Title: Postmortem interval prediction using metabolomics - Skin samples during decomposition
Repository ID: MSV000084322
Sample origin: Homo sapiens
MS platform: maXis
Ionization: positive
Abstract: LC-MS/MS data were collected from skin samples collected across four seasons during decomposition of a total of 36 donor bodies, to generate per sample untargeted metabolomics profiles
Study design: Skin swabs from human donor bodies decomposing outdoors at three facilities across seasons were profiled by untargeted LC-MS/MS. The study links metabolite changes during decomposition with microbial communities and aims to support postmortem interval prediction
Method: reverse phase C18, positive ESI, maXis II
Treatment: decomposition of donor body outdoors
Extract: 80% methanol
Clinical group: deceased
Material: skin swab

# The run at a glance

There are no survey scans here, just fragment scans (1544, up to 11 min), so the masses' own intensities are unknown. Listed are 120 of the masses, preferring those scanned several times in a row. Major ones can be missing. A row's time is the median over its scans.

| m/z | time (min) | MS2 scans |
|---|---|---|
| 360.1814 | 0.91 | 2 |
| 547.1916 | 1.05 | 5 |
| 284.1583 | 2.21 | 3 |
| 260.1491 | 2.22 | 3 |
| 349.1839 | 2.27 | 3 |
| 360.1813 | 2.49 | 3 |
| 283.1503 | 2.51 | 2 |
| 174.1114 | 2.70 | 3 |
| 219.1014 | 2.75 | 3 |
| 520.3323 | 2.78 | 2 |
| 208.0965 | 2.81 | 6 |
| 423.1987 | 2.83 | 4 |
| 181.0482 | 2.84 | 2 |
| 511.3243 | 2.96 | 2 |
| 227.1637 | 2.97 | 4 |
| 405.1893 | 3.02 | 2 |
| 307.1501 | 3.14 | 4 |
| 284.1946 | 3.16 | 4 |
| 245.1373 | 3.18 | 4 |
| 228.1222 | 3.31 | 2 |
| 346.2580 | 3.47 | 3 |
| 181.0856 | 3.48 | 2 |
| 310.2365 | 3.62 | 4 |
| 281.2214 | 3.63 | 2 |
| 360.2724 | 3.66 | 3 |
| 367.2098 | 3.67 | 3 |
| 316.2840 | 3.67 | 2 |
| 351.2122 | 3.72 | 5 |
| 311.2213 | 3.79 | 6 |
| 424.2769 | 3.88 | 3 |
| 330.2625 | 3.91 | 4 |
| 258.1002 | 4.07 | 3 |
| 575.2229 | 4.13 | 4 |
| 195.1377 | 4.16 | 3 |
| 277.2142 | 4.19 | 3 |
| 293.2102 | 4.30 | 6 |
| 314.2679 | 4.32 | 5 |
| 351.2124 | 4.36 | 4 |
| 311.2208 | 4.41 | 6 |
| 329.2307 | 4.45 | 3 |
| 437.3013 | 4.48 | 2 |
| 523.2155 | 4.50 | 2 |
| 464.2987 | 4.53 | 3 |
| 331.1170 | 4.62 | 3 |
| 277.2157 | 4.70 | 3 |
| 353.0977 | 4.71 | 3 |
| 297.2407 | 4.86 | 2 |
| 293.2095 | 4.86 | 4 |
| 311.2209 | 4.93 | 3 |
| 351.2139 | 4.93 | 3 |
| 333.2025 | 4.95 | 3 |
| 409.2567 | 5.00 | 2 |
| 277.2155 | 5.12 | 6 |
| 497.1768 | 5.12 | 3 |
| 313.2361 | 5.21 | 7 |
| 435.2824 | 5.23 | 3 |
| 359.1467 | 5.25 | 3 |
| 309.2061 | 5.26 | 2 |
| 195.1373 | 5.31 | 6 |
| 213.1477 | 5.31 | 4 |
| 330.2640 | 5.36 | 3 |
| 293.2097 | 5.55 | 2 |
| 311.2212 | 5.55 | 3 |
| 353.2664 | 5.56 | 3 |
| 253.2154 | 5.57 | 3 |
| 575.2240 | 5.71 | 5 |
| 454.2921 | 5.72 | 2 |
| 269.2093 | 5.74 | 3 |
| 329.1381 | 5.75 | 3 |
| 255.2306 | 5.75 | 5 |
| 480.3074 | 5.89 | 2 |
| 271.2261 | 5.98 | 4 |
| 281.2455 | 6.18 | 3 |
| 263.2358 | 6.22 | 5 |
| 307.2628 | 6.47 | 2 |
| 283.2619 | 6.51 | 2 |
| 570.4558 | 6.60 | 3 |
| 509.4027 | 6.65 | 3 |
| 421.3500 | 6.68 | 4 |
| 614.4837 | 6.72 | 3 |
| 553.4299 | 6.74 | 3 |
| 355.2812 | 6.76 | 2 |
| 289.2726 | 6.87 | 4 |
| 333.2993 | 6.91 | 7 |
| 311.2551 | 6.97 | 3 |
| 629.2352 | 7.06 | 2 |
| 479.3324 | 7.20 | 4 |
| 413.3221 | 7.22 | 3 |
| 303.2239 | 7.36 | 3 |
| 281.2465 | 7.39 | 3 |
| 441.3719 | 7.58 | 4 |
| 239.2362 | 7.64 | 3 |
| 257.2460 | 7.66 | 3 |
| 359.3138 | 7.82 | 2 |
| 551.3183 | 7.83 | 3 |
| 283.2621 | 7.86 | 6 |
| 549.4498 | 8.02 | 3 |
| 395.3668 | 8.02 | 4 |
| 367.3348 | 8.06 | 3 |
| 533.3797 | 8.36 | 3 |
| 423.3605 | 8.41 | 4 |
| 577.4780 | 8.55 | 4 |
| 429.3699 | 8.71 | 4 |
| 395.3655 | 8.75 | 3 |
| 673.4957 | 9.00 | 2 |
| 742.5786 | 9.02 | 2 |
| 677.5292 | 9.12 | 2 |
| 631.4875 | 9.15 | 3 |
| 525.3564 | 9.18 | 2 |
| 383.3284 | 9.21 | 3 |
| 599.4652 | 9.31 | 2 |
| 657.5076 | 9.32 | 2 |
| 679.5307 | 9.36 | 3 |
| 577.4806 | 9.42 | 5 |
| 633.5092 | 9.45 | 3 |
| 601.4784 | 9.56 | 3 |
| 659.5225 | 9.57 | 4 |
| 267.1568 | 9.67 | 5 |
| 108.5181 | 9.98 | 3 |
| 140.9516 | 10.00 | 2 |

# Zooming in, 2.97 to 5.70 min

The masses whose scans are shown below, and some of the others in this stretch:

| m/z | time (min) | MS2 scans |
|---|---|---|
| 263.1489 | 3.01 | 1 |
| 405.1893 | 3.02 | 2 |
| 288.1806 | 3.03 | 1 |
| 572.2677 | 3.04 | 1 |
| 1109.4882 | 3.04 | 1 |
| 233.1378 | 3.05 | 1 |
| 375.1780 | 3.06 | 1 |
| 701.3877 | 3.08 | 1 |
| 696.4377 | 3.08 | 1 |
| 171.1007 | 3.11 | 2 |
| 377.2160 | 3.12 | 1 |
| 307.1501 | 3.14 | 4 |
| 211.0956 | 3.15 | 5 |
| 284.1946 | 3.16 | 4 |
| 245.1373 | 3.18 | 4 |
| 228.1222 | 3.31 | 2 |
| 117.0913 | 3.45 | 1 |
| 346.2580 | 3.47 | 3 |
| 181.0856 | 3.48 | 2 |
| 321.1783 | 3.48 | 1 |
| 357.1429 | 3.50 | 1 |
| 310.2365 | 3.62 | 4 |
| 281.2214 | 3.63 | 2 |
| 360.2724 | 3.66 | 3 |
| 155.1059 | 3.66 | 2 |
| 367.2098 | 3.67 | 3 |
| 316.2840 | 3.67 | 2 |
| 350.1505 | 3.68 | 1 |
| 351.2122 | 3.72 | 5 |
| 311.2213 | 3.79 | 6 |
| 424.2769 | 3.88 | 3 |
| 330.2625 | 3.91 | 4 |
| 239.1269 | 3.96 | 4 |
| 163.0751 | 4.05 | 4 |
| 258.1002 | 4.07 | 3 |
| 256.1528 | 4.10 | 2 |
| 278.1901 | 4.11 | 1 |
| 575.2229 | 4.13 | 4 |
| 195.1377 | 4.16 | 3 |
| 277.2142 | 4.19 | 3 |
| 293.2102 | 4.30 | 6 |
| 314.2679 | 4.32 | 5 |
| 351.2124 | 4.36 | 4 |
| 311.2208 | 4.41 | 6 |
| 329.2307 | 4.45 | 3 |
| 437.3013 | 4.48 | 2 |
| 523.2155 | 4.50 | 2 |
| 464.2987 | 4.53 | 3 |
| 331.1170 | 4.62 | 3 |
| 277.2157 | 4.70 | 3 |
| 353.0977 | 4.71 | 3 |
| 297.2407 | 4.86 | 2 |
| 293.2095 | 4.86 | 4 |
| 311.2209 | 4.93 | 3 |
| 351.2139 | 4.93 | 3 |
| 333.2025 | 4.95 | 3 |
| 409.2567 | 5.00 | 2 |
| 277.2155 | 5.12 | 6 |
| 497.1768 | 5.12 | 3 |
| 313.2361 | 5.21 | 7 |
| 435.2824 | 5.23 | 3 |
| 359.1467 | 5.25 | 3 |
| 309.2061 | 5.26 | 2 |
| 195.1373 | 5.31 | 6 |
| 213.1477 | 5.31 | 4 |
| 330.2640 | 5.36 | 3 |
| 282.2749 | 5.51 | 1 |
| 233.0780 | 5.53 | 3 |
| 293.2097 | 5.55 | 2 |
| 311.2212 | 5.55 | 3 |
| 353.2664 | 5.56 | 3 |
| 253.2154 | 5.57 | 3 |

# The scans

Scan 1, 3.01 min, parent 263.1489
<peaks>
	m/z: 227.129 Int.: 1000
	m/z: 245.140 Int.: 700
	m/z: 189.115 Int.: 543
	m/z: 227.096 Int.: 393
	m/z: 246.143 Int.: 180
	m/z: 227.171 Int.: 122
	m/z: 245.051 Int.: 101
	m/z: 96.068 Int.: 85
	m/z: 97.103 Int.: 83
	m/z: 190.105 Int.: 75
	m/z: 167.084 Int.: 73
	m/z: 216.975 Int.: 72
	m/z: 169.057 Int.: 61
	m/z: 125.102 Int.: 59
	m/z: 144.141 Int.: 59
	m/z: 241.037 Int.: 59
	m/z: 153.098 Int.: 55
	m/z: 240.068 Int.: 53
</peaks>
Likely formula C12H22O6 ([M+H]+, ion C12H23O6+). This scan alone may not settle the call.
Peak formulas, by exact mass:
- 245.140: C12H21O5+ (loss of H2O)
- 227.129: C12H19O4+ (loss of 2 H2O)

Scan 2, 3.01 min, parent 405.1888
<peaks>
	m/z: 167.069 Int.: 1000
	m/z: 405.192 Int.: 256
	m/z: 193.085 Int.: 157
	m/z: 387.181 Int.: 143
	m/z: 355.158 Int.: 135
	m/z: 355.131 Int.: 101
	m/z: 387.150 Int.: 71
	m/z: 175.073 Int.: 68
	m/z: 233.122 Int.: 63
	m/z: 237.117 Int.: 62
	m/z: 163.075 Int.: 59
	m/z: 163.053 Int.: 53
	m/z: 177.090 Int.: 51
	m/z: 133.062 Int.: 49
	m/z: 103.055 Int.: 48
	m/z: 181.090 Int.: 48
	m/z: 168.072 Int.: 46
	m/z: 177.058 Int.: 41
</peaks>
Likely formula C22H28O7 ([M+H]+, ion C22H29O7+).
Structure candidates, most likely first:
- 5,5'-Dimethoxysecoisolariciresinol, COc1cc(CC(CO)C(CO)Cc2cc(OC)c(O)c(OC)c2)cc(OC)c1O as [M+H-H2O]+, p=8%
- COc1cc(CC2COCC2Cc2cc(OC)c(O)c(OC)c2)cc(OC)c1O as [M+H]+ (in silico), p=7%
- COc1cc(CCC(=O)CC(O)CCc2cc(OC)c(O)c(OC)c2)ccc1O as [M+H]+, p=4%
- COc1cc(CCC2CC(O)CC(c3cc(OC)c(O)c(OC)c3)O2)ccc1O as [M+H]+, p=4%
- not listed, p=77%
Peak formulas, by exact mass:
- 405.192: C22H29O7+ (precursor)
- 387.181: C22H27O6+ (loss of H2O)
- 355.158: C21H23O5+
- 193.085: C11H13O3+
- 177.090: C11H13O2+
- 167.069: C9H11O3+
- 163.075: C10H11O2+
- 163.053: C13H7+
- 103.055: C8H7+

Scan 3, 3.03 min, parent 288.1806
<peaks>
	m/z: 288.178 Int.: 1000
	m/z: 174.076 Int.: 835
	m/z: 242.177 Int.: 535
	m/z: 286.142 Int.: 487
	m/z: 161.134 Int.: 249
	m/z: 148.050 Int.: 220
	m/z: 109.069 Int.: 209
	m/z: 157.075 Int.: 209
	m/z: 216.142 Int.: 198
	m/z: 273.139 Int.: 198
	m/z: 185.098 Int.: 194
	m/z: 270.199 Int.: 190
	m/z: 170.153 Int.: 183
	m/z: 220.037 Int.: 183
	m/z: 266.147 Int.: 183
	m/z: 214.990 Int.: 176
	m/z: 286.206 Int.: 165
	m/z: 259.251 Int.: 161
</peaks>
Tentative composition C14H26NO5+. This scan alone may not settle the call.

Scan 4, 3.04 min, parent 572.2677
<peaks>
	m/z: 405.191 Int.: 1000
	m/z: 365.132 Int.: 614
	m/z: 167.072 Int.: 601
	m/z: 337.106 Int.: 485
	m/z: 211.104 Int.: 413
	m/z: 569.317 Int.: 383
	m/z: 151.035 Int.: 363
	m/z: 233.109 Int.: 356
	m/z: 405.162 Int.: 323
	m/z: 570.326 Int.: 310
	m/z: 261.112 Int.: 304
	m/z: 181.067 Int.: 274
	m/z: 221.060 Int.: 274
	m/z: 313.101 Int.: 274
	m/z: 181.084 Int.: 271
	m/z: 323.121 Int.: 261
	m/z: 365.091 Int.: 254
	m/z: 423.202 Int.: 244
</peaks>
Tentative composition C27H42NO12+.
Peak formulas, by exact mass:
- 423.202: C22H31O8+
- 405.191: C22H29O7+
- 313.101: C25H13+
- 261.112: C15H17O4+
- 221.060: C15H9O2+
- 181.084: C10H13O3+
- 181.067: C13H9O+

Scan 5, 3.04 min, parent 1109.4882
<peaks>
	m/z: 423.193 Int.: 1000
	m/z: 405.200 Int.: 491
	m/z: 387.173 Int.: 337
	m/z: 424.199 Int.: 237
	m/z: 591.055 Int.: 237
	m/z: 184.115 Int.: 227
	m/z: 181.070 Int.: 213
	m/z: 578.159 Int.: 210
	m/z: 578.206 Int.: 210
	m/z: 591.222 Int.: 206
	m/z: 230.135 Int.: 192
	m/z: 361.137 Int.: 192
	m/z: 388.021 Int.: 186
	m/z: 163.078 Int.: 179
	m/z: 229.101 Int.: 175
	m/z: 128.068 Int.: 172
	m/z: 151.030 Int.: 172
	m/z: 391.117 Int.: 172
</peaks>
Composition C54H77O24+; not identified further. This scan alone may not settle the call.
Peak formulas, by exact mass:
- 423.193: C29H27O3+
- 405.200: C15H33O12+
- 391.117: C23H19O6+
- 387.173: C29H23O+
- 361.137: C12H25O12+
- 229.101: C18H13+
- 181.070: C6H13O6+

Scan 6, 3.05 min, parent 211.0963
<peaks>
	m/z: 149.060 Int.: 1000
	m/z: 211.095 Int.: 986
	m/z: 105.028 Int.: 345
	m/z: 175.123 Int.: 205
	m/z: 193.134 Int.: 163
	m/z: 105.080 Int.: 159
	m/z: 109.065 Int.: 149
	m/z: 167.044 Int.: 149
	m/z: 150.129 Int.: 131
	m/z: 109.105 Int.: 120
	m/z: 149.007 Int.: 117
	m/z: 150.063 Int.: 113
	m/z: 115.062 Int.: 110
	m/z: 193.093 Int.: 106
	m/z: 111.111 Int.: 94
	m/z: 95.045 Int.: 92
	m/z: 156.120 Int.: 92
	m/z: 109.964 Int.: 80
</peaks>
Composition C11H15O4+; not identified further. This scan alone may not settle the call.

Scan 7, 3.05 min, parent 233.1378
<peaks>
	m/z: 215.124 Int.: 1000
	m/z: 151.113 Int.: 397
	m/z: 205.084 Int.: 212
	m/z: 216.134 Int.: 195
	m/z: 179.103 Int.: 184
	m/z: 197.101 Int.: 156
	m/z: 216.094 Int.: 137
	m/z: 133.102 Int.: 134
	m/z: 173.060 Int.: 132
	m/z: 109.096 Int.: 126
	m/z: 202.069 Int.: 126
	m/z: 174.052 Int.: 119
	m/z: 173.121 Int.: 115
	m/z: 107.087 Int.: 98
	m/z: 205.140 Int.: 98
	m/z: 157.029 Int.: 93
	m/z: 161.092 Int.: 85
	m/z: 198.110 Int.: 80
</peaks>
Composition C11H21O5+; not identified further. This scan alone may not settle the call.

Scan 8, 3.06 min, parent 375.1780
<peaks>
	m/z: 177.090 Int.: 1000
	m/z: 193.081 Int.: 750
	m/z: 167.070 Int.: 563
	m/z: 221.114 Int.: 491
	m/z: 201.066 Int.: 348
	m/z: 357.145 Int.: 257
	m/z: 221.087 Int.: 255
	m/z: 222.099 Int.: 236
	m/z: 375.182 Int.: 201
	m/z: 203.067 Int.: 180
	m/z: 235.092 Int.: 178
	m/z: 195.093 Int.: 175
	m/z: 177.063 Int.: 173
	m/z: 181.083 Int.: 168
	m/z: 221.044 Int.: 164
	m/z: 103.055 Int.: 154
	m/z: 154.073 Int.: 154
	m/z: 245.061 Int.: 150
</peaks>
Tentative composition C21H27O6+. This scan alone may not settle the call. Much of the strong signal is not assigned to this ion.

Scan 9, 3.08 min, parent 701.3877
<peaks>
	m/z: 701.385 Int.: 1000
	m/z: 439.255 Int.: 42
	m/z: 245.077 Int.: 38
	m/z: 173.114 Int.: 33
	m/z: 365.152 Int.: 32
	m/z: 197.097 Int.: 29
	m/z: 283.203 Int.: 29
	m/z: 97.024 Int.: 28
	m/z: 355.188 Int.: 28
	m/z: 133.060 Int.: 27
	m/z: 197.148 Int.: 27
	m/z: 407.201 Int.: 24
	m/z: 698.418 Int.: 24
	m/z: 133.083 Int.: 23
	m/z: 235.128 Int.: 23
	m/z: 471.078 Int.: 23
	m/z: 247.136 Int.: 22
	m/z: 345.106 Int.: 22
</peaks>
[M+Na]+ of C30H62O16; best candidate, uncertain: HO-PEG15-OH, OCCOCCOCCOCCOCCOCCOCCOCCOCCOCCOCCOCCOCCOCCOCCO. This ion alone may not settle the call.
Peak formulas, by exact mass:
- 701.385: C30H62NaO16+ (precursor)
- 439.255: C20H39O10+
- 345.106: C11H21O12+
- 247.136: C15H19O3+
- 197.097: C14H13O+

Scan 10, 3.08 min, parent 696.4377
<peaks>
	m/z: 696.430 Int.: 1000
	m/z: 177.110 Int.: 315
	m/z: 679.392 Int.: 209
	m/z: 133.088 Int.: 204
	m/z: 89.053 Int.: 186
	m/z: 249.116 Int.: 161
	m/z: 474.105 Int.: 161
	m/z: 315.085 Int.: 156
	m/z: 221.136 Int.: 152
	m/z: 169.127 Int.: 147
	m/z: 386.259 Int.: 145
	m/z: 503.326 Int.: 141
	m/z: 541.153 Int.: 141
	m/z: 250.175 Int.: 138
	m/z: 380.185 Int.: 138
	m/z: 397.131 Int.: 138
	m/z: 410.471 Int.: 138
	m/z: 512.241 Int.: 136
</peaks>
Elutes with scan 9, and together they fit one molecule, C30H62O16, as [M+Na]+ there and [M+NH4]+ here. So this ion is probably C30H66NO16+.

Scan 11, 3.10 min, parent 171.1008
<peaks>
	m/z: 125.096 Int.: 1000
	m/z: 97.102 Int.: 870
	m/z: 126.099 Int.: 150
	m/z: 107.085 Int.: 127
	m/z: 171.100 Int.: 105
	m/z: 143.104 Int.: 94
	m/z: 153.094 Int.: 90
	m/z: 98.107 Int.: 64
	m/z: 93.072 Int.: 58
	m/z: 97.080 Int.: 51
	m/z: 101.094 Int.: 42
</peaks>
Composition C9H15O3+; not identified further. This scan alone may not settle the call.
Peak formulas, by exact mass:
- 171.100: C9H15O3+ (precursor)
- 125.096: C8H13O+ (loss of CH2O2)
- 107.085: C8H11+ (loss of CH2O2 + H2O)
- 97.102: C7H13+ (loss of C2H2O3)

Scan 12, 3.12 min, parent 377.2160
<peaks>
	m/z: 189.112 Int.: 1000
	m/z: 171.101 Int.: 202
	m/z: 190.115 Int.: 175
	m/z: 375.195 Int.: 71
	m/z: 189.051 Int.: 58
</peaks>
Composition C18H33O8+; not identified further. Likely class: Fatty Acyls.
Peak formulas, by exact mass:
- 189.112: C9H17O4+
- 171.101: C9H15O3+

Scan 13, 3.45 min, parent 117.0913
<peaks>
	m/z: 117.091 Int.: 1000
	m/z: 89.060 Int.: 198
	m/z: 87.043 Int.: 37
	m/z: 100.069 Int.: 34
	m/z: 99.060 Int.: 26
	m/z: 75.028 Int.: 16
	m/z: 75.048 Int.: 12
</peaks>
Likely formula C6H12O2 ([M+H]+, ion C6H13O2+).
Structure candidates for C6H12O2 [M+H]+, most likely first:
- hexanoate, CCCCCC(=O)O, p=23%
- 2-Methylvaleric Acid, CCCC(C)C(=O)O, p=11%
- ethyl butanoate, CCCC(=O)OCC, p=11%
- Methyl pentanoate, CCCCC(=O)OC, p=9%
- 2-ethylbutyric acid, CCC(CC)C(=O)O, p=7%
- not listed, p=39%
Peak formulas, by exact mass:
- 117.091: C6H13O2+ (precursor)
- 89.060: C4H9O2+ (loss of C2H4)
- 87.043: C4H7O2+ (loss of C2H6)

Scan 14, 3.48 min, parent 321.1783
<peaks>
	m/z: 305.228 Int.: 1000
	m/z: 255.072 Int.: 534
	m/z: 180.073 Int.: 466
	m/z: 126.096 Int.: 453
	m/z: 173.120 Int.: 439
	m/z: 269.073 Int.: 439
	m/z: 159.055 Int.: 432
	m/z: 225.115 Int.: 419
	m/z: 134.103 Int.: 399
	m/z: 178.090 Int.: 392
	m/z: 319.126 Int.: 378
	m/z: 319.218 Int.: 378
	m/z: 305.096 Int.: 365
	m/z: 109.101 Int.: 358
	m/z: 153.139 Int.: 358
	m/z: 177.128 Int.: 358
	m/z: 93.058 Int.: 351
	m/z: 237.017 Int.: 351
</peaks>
Fragments with one fitting formula: 153.139 C9H17N2+. No formula scored well. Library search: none.

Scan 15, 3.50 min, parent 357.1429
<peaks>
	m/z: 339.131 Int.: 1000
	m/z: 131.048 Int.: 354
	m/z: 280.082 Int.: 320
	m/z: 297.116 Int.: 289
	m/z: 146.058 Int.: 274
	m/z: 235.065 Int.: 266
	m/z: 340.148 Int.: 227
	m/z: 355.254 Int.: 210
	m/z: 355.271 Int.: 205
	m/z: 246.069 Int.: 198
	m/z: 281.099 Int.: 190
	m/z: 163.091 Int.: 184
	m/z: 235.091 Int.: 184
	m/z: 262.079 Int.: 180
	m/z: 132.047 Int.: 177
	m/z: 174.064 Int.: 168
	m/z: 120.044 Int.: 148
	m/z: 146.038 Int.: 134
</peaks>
No formula scored well. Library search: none.

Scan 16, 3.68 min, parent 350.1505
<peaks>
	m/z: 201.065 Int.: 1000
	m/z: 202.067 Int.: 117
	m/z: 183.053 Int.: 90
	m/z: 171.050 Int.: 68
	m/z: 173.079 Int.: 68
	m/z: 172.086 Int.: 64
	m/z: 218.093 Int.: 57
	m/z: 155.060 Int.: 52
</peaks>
Tentative composition C20H20N3O3+. This scan alone may not settle the call.
Peak formulas, by exact mass:
- 218.093: C11H12N3O2+
- 201.065: C11H9N2O2+
- 172.086: C10H10N3+
- 155.060: C10H7N2+

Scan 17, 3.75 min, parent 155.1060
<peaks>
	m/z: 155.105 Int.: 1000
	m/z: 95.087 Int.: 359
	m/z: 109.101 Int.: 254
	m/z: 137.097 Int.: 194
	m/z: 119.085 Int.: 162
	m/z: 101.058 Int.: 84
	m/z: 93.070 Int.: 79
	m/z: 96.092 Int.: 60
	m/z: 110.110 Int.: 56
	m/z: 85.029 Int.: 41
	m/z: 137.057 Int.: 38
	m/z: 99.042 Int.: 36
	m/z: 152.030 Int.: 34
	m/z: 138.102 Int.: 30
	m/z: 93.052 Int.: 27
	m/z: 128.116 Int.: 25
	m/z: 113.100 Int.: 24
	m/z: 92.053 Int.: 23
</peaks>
Composition C9H15O2+; not identified further.
Peak formulas, by exact mass:
- 155.105: C9H15O2+ (precursor)
- 137.097: C9H13O+ (loss of H2O)
- 119.085: C9H11+ (loss of 2 H2O)
- 109.101: C8H13+ (loss of CH2O2)
- 101.058: C5H9O2+ (loss of C4H6)
- 95.087: C7H11+ (loss of C2H4O2)
- 93.070: C7H9+ (loss of C2H6O2)
- 85.029: C4H5O2+ (loss of C5H10)

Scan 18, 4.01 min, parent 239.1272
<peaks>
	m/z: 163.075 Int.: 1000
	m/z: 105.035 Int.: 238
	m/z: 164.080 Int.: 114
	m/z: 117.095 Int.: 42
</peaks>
Likely formula C13H18O4 ([M+H]+, ion C13H19O4+).
Peak formulas, by exact mass:
- 163.075: C10H11O2+ (loss of C3H8O2)
- 105.035: C7H5O+

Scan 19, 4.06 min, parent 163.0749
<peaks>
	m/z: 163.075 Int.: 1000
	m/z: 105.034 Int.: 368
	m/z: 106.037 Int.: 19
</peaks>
Composition C10H11O2+; not identified further. Possibly formed in the source.
Peak formulas, by exact mass:
- 163.075: C10H11O2+ (precursor)
- 105.034: C7H5O+ (loss of C3H6O)

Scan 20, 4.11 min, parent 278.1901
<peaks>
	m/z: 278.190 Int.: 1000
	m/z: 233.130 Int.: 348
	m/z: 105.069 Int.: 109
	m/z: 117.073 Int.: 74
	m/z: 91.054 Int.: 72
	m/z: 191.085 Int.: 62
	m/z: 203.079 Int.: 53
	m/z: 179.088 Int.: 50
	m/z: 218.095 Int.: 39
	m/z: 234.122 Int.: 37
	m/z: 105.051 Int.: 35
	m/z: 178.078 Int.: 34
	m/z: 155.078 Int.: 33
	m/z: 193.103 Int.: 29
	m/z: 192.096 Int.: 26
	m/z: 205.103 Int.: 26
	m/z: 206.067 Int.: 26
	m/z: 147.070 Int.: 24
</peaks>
Composition C20H24N+; not identified further.
Peak formulas, by exact mass:
- 278.190: C20H24N+ (precursor)
- 233.130: C18H17+ (loss of C2H7N)
- 205.103: C16H13+ (loss of C4H11N)
- 193.103: C15H13+ (loss of C5H11N)
- 191.085: C15H11+ (loss of C5H13N)
- 105.069: C8H9+
- 91.054: C7H7+

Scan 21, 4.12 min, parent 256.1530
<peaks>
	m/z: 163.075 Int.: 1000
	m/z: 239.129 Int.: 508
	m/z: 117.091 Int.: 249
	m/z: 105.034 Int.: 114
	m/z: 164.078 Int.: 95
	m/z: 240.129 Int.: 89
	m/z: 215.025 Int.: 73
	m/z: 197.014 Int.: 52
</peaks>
Likely formula C13H18O4 ([M+NH4]+, ion C13H22NO4+). Likely class: Benzene and substituted derivatives.
Structure candidates for C13H18O4 [M+NH4]+, most likely first:
- 1-(2-hydroxypropoxy)propan-2-yl benzoate, CC(O)COCC(C)OC(=O)c1ccccc1, p=28%
- 1-(1-hydroxypropan-2-yloxy)propan-2-yl benzoate, CC(CO)OCC(C)OC(=O)c1ccccc1, p=9%
- 2-(2-hydroxypropoxy)propyl benzoate, CC(O)COC(C)COC(=O)c1ccccc1, p=7%
- 2-(1-hydroxypropan-2-yloxy)propyl benzoate, CC(CO)OC(C)COC(=O)c1ccccc1, p=3%
- not listed, p=53%
Peak formulas, by exact mass:
- 239.129: C13H19O4+ (loss of NH3)
- 163.075: C10H11O2+
- 117.091: C6H13O2+
- 105.034: C7H5O+

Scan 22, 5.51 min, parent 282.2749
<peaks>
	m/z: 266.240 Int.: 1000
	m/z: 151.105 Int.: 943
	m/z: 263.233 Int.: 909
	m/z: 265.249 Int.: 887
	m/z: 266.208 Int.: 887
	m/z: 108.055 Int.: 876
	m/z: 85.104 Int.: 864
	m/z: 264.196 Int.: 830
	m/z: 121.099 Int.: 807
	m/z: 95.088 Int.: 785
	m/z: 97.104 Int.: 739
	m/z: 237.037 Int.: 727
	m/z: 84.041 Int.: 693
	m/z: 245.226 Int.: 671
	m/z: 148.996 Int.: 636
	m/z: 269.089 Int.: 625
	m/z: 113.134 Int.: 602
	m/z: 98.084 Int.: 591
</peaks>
Mass differences fit NH3 to 265.249. No formula scored well. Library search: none.

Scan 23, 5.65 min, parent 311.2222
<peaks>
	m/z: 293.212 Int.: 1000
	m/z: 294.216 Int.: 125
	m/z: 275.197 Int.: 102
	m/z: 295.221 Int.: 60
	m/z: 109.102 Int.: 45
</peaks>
Likely formula C18H30O4 ([M+H]+, ion C18H31O4+).
Structure candidates for C18H30O4 [M+H]+, most likely first:
- Plymuthipyranone B, CCCCCCCCCC1CC(=O)C(=C(O)CCC)C(=O)O1, p=6%
- 5-hydroxy-2-(1-hydroxydodecylidene)cyclohexane-1,3-dione, CCCCCCCCCCCC(O)=C1C(=O)CC(O)CC1=O, p=3%
- not listed, p=91%
Peak formulas, by exact mass:
- 293.212: C18H29O3+ (loss of H2O)
- 109.102: C8H13+

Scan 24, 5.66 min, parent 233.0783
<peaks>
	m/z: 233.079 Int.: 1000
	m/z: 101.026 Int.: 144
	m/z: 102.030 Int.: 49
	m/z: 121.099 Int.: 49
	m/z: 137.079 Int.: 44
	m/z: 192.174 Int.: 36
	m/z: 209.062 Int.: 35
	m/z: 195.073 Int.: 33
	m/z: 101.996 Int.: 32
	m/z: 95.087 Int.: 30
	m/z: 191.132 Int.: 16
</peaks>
Tentative composition C11H14NaO4+. This ion alone may not settle the call.

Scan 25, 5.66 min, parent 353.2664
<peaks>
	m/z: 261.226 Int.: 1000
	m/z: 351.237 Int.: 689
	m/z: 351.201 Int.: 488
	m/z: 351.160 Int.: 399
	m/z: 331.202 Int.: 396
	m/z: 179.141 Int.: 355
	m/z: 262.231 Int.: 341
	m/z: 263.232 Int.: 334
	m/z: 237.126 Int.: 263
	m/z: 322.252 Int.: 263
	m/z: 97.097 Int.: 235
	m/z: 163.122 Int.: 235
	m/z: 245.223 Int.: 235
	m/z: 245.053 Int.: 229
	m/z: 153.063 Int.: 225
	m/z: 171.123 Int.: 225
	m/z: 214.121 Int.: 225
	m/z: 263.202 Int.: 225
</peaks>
Composition C21H37O4+; not identified further. This scan alone may not settle the call. Much of the strong signal is not assigned to this ion.

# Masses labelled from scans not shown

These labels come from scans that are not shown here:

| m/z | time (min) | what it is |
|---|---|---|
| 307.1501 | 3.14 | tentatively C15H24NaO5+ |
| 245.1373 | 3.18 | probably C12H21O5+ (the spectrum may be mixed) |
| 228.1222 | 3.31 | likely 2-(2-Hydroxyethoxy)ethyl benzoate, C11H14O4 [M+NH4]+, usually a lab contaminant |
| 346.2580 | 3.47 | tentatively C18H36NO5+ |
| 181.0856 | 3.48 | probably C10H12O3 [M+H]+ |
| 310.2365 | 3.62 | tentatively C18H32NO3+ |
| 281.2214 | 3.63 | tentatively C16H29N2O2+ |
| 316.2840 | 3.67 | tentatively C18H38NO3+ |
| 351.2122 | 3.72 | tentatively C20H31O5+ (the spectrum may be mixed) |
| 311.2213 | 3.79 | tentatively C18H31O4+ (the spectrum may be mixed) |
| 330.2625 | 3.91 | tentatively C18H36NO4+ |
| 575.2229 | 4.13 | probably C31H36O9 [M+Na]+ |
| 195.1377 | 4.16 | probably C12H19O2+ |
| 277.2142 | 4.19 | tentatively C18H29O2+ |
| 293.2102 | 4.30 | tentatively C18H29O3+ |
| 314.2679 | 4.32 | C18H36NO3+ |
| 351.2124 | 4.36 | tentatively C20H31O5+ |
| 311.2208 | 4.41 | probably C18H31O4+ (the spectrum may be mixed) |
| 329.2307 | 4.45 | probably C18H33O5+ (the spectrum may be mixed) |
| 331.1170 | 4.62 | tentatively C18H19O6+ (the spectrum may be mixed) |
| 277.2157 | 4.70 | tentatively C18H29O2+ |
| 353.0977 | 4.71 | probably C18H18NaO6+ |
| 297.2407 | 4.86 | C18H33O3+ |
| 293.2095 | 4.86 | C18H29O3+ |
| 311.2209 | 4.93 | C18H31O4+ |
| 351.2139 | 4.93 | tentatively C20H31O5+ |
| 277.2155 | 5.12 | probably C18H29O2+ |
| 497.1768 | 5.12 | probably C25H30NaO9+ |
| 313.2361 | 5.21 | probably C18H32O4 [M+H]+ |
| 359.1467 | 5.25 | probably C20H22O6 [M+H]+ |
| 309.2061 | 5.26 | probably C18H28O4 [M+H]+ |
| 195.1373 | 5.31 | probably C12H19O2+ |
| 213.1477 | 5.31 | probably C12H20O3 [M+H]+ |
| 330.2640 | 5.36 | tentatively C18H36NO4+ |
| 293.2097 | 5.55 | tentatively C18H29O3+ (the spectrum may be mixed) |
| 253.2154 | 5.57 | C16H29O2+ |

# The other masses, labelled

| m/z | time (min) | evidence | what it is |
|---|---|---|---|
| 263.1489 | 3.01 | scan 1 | probably C12H22O6 [M+H]+ |
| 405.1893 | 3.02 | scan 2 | probably C22H28O7 [M+H]+ |
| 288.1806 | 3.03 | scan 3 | tentatively C14H26NO5+ |
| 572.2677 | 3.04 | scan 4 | tentatively C27H42NO12+ |
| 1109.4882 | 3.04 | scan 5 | probably C54H77O24+ |
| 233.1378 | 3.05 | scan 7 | probably C11H21O5+ |
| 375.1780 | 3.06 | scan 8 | tentatively C21H27O6+ (the spectrum may be mixed) |
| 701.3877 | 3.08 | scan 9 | tentatively HO-PEG15-OH, C30H62O16 [M+Na]+, usually a lab contaminant |
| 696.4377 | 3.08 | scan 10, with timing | probably [M+NH4]+ of the molecule that gives 701.3877 (tentatively HO-PEG15-OH), usually a lab contaminant |
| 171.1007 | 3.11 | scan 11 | probably C9H15O3+ |
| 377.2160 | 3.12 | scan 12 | C18H33O8+ |
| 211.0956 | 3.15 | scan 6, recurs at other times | probably C11H15O4+ (perhaps background, or a peak's tail) |
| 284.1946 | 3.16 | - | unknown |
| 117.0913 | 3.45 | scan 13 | probably C6H12O2 [M+H]+ |
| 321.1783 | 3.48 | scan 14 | unknown |
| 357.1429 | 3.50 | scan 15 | unknown |
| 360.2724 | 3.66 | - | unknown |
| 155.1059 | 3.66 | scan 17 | C9H15O2+ |
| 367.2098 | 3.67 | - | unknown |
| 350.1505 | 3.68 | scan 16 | tentatively C20H20N3O3+ |
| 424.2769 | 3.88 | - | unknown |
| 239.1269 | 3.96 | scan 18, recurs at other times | probably C13H18O4 [M+H]+ (perhaps background, or a peak's tail) |
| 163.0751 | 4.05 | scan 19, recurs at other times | C10H11O2+ (perhaps background, or a peak's tail) |
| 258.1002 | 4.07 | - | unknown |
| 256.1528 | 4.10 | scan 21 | probably C13H18O4 [M+NH4]+ |
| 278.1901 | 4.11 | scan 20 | C20H24N+ |
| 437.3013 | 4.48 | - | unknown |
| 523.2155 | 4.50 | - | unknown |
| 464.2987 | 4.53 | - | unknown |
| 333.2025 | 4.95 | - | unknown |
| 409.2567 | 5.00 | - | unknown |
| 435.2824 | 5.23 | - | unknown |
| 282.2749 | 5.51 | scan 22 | unknown |
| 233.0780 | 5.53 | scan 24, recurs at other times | tentatively C11H14NaO4+ (perhaps background, or a peak's tail) |
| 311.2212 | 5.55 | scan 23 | probably C18H30O4 [M+H]+ |
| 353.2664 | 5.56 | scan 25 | probably C21H37O4+ (the spectrum may be mixed) |

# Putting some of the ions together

- At 3.08 min, 2 masses probably come from one molecule, tentatively HO-PEG15-OH (C30H62O16), usually a lab contaminant: 701.3877 [M+Na]+ and 696.4377 [M+NH4]+.